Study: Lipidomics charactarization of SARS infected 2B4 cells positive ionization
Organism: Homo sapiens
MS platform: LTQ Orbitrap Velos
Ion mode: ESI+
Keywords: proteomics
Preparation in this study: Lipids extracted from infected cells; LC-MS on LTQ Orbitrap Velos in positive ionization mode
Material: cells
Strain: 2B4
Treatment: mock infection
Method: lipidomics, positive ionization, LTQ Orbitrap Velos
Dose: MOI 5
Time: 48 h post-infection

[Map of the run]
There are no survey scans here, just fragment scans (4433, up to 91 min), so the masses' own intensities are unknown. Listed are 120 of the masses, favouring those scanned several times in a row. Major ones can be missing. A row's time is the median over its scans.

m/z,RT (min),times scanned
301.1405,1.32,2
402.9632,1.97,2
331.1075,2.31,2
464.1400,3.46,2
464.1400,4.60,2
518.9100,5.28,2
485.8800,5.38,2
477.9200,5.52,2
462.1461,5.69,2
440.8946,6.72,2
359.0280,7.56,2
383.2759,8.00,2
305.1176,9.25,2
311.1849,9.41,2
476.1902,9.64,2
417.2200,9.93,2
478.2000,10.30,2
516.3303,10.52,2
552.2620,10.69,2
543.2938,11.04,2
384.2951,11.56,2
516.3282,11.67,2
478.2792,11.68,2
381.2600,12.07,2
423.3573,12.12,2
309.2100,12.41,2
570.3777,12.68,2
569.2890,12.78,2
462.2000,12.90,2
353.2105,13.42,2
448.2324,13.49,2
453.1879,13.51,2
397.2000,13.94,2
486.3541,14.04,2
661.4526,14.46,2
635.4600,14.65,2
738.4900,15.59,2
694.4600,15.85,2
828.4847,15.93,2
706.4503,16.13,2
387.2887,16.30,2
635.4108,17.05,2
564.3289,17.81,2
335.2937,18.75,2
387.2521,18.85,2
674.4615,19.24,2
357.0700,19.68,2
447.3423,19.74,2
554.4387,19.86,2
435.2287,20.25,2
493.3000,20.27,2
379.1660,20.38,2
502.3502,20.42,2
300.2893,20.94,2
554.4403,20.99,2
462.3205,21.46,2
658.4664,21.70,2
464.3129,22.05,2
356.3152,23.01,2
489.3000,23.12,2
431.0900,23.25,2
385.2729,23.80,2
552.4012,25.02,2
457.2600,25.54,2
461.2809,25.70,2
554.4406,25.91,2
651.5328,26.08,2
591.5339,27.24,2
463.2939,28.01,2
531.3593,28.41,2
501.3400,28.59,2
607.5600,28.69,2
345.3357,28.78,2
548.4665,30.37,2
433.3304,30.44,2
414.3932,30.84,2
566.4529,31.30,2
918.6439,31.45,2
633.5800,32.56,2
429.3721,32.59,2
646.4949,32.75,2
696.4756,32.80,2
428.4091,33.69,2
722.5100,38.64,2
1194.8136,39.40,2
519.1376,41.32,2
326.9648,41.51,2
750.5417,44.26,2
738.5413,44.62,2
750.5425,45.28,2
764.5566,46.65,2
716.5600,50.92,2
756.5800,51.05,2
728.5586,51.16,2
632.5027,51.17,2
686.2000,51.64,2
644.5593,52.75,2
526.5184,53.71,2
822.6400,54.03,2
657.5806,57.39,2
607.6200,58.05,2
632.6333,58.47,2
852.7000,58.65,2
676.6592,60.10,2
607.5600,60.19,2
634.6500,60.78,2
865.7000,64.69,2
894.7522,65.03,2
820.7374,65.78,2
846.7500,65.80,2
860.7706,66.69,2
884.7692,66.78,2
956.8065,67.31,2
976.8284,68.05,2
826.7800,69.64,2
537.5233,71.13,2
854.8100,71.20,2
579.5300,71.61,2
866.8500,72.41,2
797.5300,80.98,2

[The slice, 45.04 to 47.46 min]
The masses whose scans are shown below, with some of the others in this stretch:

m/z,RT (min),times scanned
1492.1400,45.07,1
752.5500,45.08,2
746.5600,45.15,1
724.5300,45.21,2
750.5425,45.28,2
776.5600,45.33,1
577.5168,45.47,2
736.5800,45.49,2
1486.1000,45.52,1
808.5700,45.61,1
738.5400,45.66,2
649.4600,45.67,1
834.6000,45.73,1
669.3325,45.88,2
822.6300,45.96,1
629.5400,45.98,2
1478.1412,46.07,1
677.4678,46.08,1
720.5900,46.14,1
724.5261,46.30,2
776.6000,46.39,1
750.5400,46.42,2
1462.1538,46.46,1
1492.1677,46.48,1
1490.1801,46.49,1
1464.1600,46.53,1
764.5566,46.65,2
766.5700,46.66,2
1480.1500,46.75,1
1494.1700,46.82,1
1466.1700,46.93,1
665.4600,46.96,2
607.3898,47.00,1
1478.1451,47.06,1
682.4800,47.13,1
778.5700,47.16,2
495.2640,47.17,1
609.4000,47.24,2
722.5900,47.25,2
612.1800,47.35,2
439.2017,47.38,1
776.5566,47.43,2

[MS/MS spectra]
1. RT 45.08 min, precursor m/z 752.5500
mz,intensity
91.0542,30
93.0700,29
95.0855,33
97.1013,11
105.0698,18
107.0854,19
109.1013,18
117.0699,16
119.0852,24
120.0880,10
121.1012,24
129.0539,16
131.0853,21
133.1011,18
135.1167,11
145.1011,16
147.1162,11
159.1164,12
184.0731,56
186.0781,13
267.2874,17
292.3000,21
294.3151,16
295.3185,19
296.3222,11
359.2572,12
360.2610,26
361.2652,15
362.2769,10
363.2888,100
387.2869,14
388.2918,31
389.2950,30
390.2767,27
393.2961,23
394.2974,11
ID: Best ion formula, uncertain: C43H77NO7P+. What was isolated is the M+2 isotope of that ion. (p = 0.69)

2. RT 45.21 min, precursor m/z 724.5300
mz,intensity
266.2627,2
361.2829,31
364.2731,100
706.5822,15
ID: Best ion formula, uncertain: C41H75NO7P+. (p = 0.83)

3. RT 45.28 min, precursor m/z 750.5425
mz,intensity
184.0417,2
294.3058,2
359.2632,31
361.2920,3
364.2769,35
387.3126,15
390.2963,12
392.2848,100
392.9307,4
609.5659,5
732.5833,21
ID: Composition C43H77NO7P+; not identified further. (p = 0.93). Class: Glycerophospholipids. A better scan would help confirm this.
Assigned peaks: 387.3126 = C25H41NO2+•

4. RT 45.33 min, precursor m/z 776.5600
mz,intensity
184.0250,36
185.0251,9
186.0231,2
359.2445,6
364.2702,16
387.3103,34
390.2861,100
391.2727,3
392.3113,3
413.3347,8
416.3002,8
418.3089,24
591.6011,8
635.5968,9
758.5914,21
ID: Best ion formula, uncertain: C45H79NO7P+. A better scan would help confirm this.

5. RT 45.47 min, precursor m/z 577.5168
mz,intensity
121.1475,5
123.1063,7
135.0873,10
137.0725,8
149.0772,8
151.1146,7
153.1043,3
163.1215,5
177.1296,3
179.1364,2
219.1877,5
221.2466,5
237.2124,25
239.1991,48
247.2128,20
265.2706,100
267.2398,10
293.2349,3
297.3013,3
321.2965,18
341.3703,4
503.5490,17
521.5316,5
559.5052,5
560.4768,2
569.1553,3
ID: Composition C37H69O4+; not identified further. A better scan would help confirm this.

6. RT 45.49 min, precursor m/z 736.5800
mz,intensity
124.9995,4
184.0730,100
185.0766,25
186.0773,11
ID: A weak lead: PC O-32:0;O, C40H82NO8P, [M+H]+. (p = 0.83).
Assigned peaks: 184.0730 = C5H15NO4P+

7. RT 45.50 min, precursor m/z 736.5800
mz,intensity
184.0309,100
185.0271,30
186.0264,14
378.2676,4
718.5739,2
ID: A weak lead: PC O-32:0;O, C40H82NO8P, [M+H]+. A better scan would help confirm this. (p = 0.77)

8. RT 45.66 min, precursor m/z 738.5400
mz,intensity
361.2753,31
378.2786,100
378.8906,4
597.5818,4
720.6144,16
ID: Best ion formula, uncertain: C42H77NO7P+. (p = 0.72).
Assigned peaks: 361.2753 = C26H35N+•; 378.2786 = C26H36NO+

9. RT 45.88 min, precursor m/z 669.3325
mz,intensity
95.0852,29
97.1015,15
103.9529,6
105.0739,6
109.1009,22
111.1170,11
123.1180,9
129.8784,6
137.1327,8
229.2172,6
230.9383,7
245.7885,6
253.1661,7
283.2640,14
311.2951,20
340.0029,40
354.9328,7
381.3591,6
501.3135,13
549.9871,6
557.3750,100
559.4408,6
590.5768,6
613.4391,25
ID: Best ion formula, uncertain: C34H55O9P2+. The call may need more than this one scan.

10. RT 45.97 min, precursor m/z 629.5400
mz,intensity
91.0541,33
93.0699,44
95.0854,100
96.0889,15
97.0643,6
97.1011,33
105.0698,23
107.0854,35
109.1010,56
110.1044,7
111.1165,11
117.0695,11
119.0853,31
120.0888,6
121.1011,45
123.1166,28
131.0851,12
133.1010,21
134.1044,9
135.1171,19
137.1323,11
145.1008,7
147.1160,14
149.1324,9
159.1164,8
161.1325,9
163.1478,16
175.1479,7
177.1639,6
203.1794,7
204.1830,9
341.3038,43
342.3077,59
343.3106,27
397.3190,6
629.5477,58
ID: Small ions: 163.1478 C12H19+, 161.1325 C12H17+, 159.1164 C12H15+, 149.1324 C11H17+, 145.1008 C11H13+, 137.1323 C10H17+, 135.1171 C10H15+, 133.1010 C10H13+, 131.0851 C10H11+, 123.1166 C9H15+, 121.1011 C9H13+, 119.0853 C9H11+, 117.0695 C9H9+, 111.1165 C8H15+, 109.1010 C8H13+, 107.0854 C8H11+, 105.0698 C8H9+, 97.1011 C7H13+, 95.0854 C7H11+, 93.0699 C7H9+, 91.0541 C7H7+. Commonly read as 91.0541 (benzyl or tropylium), though other structures fit.

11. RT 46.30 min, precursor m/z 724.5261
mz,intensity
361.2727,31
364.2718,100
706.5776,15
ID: Best ion formula, uncertain: C41H75NO7P+.

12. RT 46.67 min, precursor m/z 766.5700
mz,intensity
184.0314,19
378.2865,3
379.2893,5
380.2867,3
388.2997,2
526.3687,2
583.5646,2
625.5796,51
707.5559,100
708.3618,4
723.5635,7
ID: Composition C44H81NO7P+; not identified further. A better scan would help confirm this.

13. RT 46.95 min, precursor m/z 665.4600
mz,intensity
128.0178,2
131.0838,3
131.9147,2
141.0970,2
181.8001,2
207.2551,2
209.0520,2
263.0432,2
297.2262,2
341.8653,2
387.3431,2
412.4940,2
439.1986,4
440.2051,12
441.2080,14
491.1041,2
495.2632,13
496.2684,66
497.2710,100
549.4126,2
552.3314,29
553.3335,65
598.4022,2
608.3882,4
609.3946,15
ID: Best ion formula, uncertain: C42H64O4P+. What was isolated is the M+2 isotope of that ion.

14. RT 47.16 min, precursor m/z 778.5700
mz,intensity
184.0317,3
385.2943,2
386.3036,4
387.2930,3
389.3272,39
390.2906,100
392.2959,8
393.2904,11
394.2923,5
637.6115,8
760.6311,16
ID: Composition C45H81NO7P+; not identified further. (p = 0.92). Class: Glycerophospholipids. A better scan would help confirm this.
Assigned peaks: 386.3036 = C25H40NO2+

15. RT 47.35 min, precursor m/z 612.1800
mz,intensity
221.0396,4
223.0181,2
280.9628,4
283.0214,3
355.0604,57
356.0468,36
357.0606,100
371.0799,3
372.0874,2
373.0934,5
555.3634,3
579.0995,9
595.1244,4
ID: Likely siloxane background ion. A better scan would help confirm this. (p = 0.87)

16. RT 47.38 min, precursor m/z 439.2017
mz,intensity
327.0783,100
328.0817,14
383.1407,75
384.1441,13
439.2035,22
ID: C26H32O4P+; most likely C26H31O4P as [M+H]+. No structure assigned. (p = 0.78).
Assigned peaks: 327.0783 = C18H16O4P+; 383.1407 = C22H24O4P+ loss of C4H8; 439.2035 = precursor

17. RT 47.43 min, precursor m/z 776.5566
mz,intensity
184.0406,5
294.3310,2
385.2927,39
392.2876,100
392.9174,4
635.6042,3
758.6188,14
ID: Best ion formula, uncertain: C45H79NO7P+.

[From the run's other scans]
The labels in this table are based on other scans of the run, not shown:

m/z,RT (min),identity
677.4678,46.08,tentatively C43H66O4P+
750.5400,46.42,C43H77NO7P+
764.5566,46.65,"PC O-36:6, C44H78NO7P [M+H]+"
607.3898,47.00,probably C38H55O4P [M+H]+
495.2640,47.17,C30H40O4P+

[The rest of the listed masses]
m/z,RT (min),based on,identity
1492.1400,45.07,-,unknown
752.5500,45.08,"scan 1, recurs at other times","perhaps an isotope peak of C43H77NO7P+ (perhaps background, or a peak's tail)"
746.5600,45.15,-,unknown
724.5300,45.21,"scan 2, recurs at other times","tentatively C41H75NO7P+ (perhaps background, or a peak's tail)"
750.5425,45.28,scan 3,probably C43H77NO7P+
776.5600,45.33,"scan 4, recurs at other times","tentatively C45H79NO7P+ (perhaps background, or a peak's tail)"
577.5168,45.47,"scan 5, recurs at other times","probably C37H69O4+ (perhaps background, or a peak's tail)"
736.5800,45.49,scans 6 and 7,"tentatively PC O-32:0;O, C40H82NO8P [M+H]+"
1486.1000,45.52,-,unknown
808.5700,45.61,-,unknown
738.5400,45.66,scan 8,tentatively C42H77NO7P+
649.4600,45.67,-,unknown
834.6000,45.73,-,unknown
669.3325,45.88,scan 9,tentatively C34H55O9P2+
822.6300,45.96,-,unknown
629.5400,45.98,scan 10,unknown
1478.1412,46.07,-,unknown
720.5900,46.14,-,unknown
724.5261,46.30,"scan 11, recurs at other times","tentatively C41H75NO7P+ (perhaps background, or a peak's tail)"
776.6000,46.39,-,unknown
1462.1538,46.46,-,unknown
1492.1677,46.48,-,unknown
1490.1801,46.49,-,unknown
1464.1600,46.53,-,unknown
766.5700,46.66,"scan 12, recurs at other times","probably C44H81NO7P+ (perhaps background, or a peak's tail)"
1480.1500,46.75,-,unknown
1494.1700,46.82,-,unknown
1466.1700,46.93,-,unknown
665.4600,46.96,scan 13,perhaps an isotope peak of C42H64O4P+
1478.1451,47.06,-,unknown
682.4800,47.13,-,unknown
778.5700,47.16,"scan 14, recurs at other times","probably C45H81NO7P+ (perhaps background, or a peak's tail)"
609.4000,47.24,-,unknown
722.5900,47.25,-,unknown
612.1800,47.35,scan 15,probably a siloxane background ion
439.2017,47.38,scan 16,probably C26H31O4P [M+H]+
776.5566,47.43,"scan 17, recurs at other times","tentatively C45H79NO7P+ (perhaps background, or a peak's tail)"